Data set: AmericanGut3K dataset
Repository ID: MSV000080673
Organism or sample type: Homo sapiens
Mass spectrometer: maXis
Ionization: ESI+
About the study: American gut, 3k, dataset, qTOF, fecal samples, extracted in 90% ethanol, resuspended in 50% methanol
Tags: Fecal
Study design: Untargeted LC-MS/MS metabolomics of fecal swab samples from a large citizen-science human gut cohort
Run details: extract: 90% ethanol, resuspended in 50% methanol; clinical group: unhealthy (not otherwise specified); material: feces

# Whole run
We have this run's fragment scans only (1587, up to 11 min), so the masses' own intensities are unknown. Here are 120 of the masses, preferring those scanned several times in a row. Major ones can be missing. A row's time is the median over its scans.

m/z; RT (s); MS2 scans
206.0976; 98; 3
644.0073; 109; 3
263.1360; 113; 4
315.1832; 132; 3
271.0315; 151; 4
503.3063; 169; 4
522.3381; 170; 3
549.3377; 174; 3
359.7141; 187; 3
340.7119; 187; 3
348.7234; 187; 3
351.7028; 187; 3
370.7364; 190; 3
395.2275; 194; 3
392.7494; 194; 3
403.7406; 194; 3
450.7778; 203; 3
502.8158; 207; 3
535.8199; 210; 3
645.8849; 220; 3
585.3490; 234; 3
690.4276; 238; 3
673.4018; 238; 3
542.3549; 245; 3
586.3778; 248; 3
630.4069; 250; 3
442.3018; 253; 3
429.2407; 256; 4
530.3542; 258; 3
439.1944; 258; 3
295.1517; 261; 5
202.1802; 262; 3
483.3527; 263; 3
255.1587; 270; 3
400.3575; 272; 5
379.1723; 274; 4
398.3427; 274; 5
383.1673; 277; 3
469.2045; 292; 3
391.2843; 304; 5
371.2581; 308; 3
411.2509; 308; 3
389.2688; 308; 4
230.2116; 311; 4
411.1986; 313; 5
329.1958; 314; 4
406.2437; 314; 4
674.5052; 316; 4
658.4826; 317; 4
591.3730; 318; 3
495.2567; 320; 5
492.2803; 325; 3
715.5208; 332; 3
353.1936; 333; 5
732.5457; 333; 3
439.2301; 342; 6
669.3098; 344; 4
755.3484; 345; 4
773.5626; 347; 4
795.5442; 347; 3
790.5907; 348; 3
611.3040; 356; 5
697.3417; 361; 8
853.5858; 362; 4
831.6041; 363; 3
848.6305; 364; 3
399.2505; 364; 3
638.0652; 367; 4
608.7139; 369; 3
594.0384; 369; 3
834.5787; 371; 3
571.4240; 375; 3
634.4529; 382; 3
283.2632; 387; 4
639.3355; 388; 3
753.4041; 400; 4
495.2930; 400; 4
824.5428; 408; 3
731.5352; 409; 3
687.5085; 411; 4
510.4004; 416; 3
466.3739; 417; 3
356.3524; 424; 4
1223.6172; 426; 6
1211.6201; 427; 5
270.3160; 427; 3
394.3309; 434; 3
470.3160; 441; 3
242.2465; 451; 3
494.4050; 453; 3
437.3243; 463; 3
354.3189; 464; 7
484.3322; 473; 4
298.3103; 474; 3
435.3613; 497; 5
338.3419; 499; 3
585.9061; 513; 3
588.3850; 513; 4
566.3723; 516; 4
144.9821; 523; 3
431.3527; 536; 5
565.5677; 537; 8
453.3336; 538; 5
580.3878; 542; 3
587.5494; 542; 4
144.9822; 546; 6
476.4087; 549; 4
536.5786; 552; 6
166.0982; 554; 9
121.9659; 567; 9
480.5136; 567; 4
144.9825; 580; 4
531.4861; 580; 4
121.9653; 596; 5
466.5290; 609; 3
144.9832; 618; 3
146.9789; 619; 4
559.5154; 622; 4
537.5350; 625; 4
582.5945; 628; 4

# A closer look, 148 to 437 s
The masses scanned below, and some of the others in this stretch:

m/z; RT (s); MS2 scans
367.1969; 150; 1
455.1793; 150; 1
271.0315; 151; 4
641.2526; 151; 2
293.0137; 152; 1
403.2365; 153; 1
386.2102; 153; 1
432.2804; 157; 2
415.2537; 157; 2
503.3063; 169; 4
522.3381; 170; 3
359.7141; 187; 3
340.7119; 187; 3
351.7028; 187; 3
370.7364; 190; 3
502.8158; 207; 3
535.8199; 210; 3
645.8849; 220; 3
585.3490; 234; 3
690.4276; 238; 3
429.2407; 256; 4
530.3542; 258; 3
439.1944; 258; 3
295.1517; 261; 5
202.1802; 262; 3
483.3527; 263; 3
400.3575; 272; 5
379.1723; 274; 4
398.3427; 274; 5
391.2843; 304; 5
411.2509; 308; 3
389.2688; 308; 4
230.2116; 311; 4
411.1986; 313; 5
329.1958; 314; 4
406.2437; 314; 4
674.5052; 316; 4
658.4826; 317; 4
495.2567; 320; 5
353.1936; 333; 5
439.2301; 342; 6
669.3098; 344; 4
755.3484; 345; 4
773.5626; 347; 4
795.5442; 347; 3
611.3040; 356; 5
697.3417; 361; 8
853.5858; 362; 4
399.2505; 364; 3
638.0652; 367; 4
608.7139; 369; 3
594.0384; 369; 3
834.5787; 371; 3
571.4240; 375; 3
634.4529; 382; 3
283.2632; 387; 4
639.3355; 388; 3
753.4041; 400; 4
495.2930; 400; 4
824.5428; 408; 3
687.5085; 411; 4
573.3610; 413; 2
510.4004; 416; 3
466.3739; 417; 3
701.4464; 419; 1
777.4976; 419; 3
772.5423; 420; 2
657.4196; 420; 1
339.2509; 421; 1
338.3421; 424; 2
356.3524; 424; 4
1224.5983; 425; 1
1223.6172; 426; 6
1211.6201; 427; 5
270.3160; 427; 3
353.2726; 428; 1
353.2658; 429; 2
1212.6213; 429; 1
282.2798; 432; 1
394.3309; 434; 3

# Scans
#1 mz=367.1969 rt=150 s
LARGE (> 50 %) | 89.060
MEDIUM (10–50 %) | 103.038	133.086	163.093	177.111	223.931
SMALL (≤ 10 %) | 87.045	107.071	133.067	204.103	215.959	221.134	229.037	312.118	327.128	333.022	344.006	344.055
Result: Ion formula probably C16H31O9+. Confidence 0.79.
Fragment ions: 177.111 C8H17O4+ | 133.086 C6H13O3+ | 107.071 C4H11O3+ | 103.038 C4H7O3+ | 89.060 C4H9O2+ | 87.045 C4H7O2+

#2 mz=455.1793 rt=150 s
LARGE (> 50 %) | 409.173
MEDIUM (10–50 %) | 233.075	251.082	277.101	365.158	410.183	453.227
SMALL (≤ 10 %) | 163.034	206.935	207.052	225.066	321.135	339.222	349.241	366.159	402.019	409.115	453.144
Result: Precursor loses CH2O2 to 409.173. Candidate ion formulas, none certain: C24H27N2O7+ 0.34. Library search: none.

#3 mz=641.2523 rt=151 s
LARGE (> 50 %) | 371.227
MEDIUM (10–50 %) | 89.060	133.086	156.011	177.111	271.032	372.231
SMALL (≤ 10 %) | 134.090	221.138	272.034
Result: Fragments with one fitting formula: 133.086 C6H13O3+, 89.060 C4H9O2+. Commonly read as 133.086 (polyethylene glycol unit), 89.060 (polyethylene glycol unit), though other structures fit. Formula: undetermined. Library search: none.

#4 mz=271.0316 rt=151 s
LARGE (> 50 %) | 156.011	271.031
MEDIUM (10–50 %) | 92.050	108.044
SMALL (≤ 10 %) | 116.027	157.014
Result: Neutral formula C9H10N4O2S2 ([M+H]+); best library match sulfamethizole, SMILES Cc1nnc(NS(=O)(=O)c2ccc(N)cc2)s1.
Fragment ions: 271.031 C9H11N4O2S2+ (precursor) | 156.011 C6H6NO2S+ (*S(=O)(=O)c1ccc(N)cc1) | 116.027 C3H6N3S+ | 108.044 C6H6NO+ | 92.050 C6H6N+ (*c1ccc(N)cc1)

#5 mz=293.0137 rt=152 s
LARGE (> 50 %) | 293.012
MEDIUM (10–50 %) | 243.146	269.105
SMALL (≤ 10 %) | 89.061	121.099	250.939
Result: Elutes with scan 4, and the two masses fit one molecule, C9H10N4O2S2, as [M+H]+ there and [M+Na]+ here. That would make the ion C9H10N4NaO2S2+.

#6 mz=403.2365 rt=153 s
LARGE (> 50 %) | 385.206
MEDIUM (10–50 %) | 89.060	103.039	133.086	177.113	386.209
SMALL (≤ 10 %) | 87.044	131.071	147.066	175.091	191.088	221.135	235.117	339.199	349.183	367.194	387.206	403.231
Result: Reads as magnesium adduct ion (MgC14H36N4O6Na+). Confidence 0.73.

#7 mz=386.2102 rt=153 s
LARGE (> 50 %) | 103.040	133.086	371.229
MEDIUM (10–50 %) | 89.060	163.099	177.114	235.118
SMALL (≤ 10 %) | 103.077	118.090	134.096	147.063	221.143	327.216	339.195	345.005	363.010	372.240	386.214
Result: Reads as magnesium adduct ion (MgC13H34N2O9+). Confidence 0.74.

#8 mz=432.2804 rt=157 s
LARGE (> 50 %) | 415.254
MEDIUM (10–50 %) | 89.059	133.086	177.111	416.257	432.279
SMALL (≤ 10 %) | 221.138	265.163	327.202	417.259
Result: [M+NH4]+ of C18H38O10, probably Nonaethylene glycol, OCCOCCOCCOCCOCCOCCOCCOCCOCCO. Confidence 0.87.
Fragment ions: 432.279 C18H42NO10+ (precursor) | 415.254 C18H39O10+ (NH3 lost) | 221.138 C10H21O5+ (*CCOCCOCCOCCOCCO) | 177.111 C8H17O4+ (*CCOCCOCCOCCO) | 133.086 C6H13O3+ (*CCOCCOCCO) | 89.059 C4H9O2+ (*CCOCCO)
Structure candidates for C18H38O10 [M+NH4]+, most likely first: 87% Nonaethylene glycol, OCCOCCOCCOCCOCCOCCOCCOCCOCCO | 13% something else

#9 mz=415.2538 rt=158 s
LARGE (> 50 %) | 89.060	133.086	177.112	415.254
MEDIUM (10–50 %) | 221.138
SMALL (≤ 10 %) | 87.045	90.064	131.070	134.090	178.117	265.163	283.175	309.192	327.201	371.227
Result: Comes out with scan 8, and together they fit one molecule, C18H38O10, as [M+NH4]+ there and [M+H]+ here. Putatively Nonaethylene glycol (C18H38O10, [M+H]+): O(CCOCCOCCOCCO)CCOCCOCCOCCOCCO No standard was run, so an isomer is possible.
Fragment ions: 415.254 C18H39O10+ (precursor) | 371.227 C16H35O9+ (C2H4O lost) | 327.201 C14H31O8+ (*OCCOCCOCCOCCOCCOCCOCCO) | 309.192 C14H29O7+ (*CCOCCOCCOCCOCCOCCOCCO) | 283.175 C12H27O7+ (*OCCOCCOCCOCCOCCOCCO) | 265.163 C12H25O6+ (*CCOCCOCCOCCOCCOCCO) | 221.138 C10H21O5+ (*CCOCCOCCOCCOCCO) | 177.112 C8H17O4+ (*CCOCCOCCOCCO) | 133.086 C6H13O3+ (*CCOCCOCCO) | 131.070 C6H11O3+ | 89.060 C4H9O2+ (*CCOCCO) | 87.045 C4H7O2+

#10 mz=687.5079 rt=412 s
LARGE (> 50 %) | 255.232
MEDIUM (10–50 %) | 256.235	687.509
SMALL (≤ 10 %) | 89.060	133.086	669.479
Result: Ion formula probably C35H73O12+. Confidence 0.71. Likely class: Organooxygen compounds. The selected precursor is its M+2 isotope peak.

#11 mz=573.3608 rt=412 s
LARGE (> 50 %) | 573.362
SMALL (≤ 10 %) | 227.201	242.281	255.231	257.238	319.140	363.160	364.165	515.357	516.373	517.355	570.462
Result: Likely formula C28H54O10 ([M+Na]+, ion C28H54NaO10+). A better scan would help confirm this. Confidence 0.88.
Fragment ions: 573.362 C28H54NaO10+ (precursor) | 363.160 C14H28NaO9+ | 319.140 C14H23O8+ | 255.231 C16H31O2+ | 227.201 C14H27O2+
Structure candidates for C28H54O10 [M+Na]+, most likely first: 18% CCCCCCCCCCCCCC(=O)OCCOCCOCCOCCOCCOCCOCC(=O)O (in silico) | 82% something else

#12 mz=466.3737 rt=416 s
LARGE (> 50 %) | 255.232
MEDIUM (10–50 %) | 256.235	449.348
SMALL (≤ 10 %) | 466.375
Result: Tentatively CCCCCCCCCCCCCC(=O)OCCOCCOCCOCCOCCO or a related isomer (C24H48O7, [M+NH4]+). Confidence 0.67. Likely class: Fatty Acyls.
Fragment ions: 466.375 C24H52NO7+ (precursor) | 449.348 C24H49O7+ (NH3 lost) | 255.232 C16H31O2+

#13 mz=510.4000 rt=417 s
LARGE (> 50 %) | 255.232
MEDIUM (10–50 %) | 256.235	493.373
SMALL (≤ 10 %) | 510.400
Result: Tentatively CCCCCCCCCCCCCC(=O)OCCOCCOCCOCCOCCOCCO or a related isomer (C26H52O8, [M+NH4]+). Confidence 0.60.
Fragment ions: 510.400 C26H56NO8+ (precursor) | 493.373 C26H53O8+ (NH3 lost) | 255.232 C16H31O2+

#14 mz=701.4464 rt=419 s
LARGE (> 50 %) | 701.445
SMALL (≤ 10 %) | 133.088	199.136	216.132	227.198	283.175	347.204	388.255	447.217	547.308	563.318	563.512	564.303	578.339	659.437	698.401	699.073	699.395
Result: Ion formula probably C35H66NaO12+. Another ion of the same compound would help confirm this.

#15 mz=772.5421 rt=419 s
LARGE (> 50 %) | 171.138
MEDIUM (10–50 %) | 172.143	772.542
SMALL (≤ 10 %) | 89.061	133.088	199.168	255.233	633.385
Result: [M+NH4]+ of C38H74O14, probably CCCCCCCC(=O)OCCOCCOCCOCCOCCOCCOCCOCCOCCOCCOCCOC(=O)CCCCCCC. Confidence 0.71.
Fragment ions: 772.542 C38H78NO14+ (precursor) | 171.138 C10H19O2+ (*CCOC(=O)CCCCCCC)
Structure candidates for C38H74O14 [M+NH4]+, most likely first: 71% CCCCCCCC(=O)OCCOCCOCCOCCOCCOCCOCCOCCOCCOCCOCCOC(=O)CCCCCCC | 6% CCCCCCCC(=O)OCCOCCOCCOCCOCCOCCOCCOCCOCCOCCOCCOC(=O)C(CC)CCCC | 4% CCCCC(CC)C(=O)OCCOCCOCCOCCOCCOCCOCCOCCOCCOCCOCCOC(=O)C(CC)CCCC | 19% something else

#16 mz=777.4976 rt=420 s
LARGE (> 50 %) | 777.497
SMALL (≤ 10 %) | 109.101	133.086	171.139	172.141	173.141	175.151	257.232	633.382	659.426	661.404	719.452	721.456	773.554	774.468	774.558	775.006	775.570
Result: Comes out with scan 15, and together they fit one molecule, C38H74O14, as [M+NH4]+ there and [M+Na]+ here. So this ion is probably C38H74NaO14+.

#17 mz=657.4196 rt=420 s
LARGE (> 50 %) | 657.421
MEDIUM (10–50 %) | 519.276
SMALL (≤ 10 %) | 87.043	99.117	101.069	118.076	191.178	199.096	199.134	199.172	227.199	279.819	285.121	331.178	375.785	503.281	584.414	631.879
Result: Fragments with one fitting formula: 99.117 C7H15+, 87.043 C4H7O2+. Formula: undetermined. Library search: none.

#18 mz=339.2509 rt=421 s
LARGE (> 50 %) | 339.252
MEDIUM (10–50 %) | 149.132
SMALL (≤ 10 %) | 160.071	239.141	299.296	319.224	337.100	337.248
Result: Ion formula probably C18H36NaO4+. A better scan would help confirm this.

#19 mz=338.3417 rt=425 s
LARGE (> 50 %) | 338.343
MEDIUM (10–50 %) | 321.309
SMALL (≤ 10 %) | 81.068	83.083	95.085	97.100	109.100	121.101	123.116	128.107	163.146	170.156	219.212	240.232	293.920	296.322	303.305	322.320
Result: Composition C22H44NO+; not identified further.

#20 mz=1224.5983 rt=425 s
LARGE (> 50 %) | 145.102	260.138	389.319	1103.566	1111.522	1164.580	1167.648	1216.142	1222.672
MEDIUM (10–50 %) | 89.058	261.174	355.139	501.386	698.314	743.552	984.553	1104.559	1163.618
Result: Ion formula probably C57H94NO27+.

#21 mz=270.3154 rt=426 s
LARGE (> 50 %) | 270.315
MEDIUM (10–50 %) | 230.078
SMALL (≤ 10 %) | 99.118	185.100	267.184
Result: Composition C18H40N+; not identified further.

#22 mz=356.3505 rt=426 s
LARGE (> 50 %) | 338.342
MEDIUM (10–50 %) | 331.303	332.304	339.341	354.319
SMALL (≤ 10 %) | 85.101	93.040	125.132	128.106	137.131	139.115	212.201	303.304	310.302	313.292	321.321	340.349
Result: Ion formula probably C22H46NO2+. Confidence 0.61.
Fragment ions: 338.342 C22H44NO+ (H2O lost) | 303.304 C22H39+ (2 H2O + NH3 lost) | 128.106 C7H14NO+ | 125.132 C9H17+ | 85.101 C6H13+

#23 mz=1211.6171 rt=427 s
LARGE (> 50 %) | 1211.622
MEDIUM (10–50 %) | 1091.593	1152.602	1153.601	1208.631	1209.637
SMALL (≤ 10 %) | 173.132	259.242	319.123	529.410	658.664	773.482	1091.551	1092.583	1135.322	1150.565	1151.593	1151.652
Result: Precursor loses C2H4O2 to 1151.593. Fragments with one fitting formula: 173.132 C13H17+. Formula: undetermined. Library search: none.

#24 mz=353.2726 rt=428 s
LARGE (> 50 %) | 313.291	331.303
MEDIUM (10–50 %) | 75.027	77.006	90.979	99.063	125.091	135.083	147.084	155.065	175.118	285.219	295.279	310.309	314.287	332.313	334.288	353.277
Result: Formula: undetermined. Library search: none.

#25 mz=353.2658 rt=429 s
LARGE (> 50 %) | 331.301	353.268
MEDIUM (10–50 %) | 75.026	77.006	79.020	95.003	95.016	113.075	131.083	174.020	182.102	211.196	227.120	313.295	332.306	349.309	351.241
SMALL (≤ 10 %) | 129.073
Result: Ion formula probably C19H38NaO4+. Another ion of the same compound would help confirm this. Much of the strong signal is not assigned to this ion.

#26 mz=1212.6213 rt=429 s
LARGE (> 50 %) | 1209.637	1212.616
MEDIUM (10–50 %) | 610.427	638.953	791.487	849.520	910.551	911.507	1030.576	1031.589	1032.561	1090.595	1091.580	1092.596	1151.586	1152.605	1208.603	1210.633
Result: Precursor loses C6H12O6 to 1032.561. Formula: undetermined. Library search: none.

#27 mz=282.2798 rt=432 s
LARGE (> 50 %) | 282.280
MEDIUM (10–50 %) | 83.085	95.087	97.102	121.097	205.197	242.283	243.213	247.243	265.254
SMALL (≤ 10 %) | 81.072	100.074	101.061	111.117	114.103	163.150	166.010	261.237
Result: A weak lead: FA 18:1 amide, C18H35NO, [M+H]+.

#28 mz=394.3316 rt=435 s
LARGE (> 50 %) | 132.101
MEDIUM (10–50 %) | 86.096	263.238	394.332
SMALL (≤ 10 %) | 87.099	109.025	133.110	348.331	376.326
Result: A weak lead: FA 18:2 amide of leucine, C24H43NO3, [M+H]+. A better scan would help confirm this. Confidence 0.69.
Fragment ions: 394.332 C24H44NO3+ (precursor) | 263.238 C18H31O+ | 132.101 C6H14NO2+ | 86.096 C5H12N+

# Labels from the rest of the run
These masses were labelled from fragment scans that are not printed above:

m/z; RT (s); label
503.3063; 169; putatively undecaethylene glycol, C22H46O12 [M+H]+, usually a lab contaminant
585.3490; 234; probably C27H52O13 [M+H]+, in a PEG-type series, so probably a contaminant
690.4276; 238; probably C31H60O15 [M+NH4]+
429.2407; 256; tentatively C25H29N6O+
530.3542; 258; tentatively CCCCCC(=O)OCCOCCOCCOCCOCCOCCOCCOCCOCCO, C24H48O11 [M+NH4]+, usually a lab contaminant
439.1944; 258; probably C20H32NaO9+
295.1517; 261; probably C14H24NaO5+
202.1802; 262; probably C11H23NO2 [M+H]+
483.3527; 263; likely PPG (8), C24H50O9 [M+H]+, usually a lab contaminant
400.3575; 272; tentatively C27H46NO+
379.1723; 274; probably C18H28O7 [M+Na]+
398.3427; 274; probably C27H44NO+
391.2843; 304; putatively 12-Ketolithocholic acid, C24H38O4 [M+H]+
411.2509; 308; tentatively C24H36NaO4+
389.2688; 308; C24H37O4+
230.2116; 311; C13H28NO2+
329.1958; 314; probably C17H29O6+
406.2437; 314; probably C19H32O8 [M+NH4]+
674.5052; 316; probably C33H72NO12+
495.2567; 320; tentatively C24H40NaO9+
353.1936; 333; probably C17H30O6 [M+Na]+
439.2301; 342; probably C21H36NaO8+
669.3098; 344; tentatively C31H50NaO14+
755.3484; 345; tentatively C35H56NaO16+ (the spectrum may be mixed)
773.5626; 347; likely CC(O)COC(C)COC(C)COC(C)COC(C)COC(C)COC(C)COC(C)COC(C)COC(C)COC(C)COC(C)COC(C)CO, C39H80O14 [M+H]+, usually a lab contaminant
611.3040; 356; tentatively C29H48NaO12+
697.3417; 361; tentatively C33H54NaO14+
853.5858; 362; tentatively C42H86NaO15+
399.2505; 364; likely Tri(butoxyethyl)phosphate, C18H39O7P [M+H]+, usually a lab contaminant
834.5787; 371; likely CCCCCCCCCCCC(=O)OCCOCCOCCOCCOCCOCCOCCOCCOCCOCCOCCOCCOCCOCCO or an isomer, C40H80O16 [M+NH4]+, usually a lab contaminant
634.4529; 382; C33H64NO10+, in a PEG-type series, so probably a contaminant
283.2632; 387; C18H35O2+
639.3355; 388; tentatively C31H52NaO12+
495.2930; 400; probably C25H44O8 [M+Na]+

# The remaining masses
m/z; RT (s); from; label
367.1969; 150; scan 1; tentatively C16H31O9+
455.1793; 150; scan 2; unknown
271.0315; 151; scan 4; putatively sulfamethizole, C9H10N4O2S2 [M+H]+, often an added standard
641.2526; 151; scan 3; unknown
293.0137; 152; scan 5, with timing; probably [M+Na]+ of the molecule that gives 271.0315 (putatively sulfamethizole), often an added standard
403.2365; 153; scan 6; probably a magnesium adduct ion, in a PEG-type series, so probably a contaminant
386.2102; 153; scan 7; probably a magnesium adduct ion
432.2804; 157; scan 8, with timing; probably [M+NH4]+ of the molecule that gives 415.2537 (putatively Nonaethylene glycol), usually a lab contaminant
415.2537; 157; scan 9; putatively Nonaethylene glycol, C18H38O10 [M+H]+, usually a lab contaminant
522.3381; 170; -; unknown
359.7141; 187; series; likely an ethoxylated polymer, one of a series 44.026 Da apart in neutral mass
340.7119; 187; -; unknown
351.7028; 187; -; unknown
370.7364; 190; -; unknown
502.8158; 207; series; likely an ethoxylated polymer, one of a series 44.026 Da apart in neutral mass
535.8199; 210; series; likely an ethoxylated polymer, one of a series 44.026 Da apart in neutral mass
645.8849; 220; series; likely an ethoxylated polymer, one of a series 44.026 Da apart in neutral mass
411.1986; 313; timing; probably [M+Na]+ of the molecule that gives 406.2437 (C19H32O8)
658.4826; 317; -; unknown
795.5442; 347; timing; probably [M+Na]+ of the molecule that gives 773.5626 (C39H80O14), usually a lab contaminant
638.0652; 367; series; likely an ethoxylated polymer, one of a series 44.026 Da apart in neutral mass
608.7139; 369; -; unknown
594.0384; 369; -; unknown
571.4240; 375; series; likely an ethoxylated polymer, one of a series 44.026 Da apart in neutral mass
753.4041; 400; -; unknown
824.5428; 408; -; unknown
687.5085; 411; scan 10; perhaps an isotope peak of C35H73O12+
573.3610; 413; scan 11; probably C28H54O10 [M+Na]+
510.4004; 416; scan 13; tentatively CCCCCCCCCCCCCC(=O)OCCOCCOCCOCCOCCOCCO or an isomer, C26H52O8 [M+NH4]+, usually a lab contaminant
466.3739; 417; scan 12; tentatively CCCCCCCCCCCCCC(=O)OCCOCCOCCOCCOCCO or an isomer, C24H48O7 [M+NH4]+, usually a lab contaminant
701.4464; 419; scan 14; tentatively C35H66NaO12+
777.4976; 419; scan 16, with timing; probably [M+Na]+ of the molecule that gives 772.5423 (C38H74O14), usually a lab contaminant
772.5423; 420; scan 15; likely CCCCCCCC(=O)OCCOCCOCCOCCOCCOCCOCCOCCOCCOCCOCCOC(=O)CCCCCCC, C38H74O14 [M+NH4]+, usually a lab contaminant
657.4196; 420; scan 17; unknown
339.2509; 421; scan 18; tentatively C18H36NaO4+
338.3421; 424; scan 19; probably C22H44NO+
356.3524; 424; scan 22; tentatively C22H46NO2+
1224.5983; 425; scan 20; tentatively C57H94NO27+
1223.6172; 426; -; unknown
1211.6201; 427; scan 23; unknown
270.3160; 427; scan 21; probably C18H40N+
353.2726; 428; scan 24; unknown
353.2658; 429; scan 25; tentatively C19H38NaO4+ (the spectrum may be mixed)
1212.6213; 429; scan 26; unknown
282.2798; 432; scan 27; tentatively FA 18:1 amide, C18H35NO [M+H]+, usually a lab contaminant
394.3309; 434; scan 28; tentatively FA 18:2 amide of leucine, C24H43NO3 [M+H]+

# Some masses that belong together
- At 151 s, 2 masses probably come from one molecule, putatively sulfamethizole (C9H10N4O2S2), often an added standard: 271.0315 [M+H]+ and 293.0137 [M+Na]+.
- At 157 s, 2 masses probably come from one molecule, putatively Nonaethylene glycol (C18H38O10), usually a lab contaminant: 415.2537 [M+H]+ and 432.2804 [M+NH4]+.
- At 314 s, 2 masses probably come from one molecule, C19H32O8: 406.2437 [M+NH4]+ and 411.1986 [M+Na]+.
- At 347 s, 2 masses probably come from one molecule, likely CC(O)COC(C)COC(C)COC(C)COC(C)COC(C)COC(C)COC(C)COC(C)COC(C)COC(C)COC(C)COC(C)CO (C39H80O14), usually a lab contaminant: 773.5626 [M+H]+ and 795.5442 [M+Na]+.
- At 420 s, 2 masses probably come from one molecule, likely CCCCCCCC(=O)OCCOCCOCCOCCOCCOCCOCCOCCOCCOCCOCCOC(=O)CCCCCCC (C38H74O14), usually a lab contaminant: 772.5423 [M+NH4]+ and 777.4976 [M+Na]+.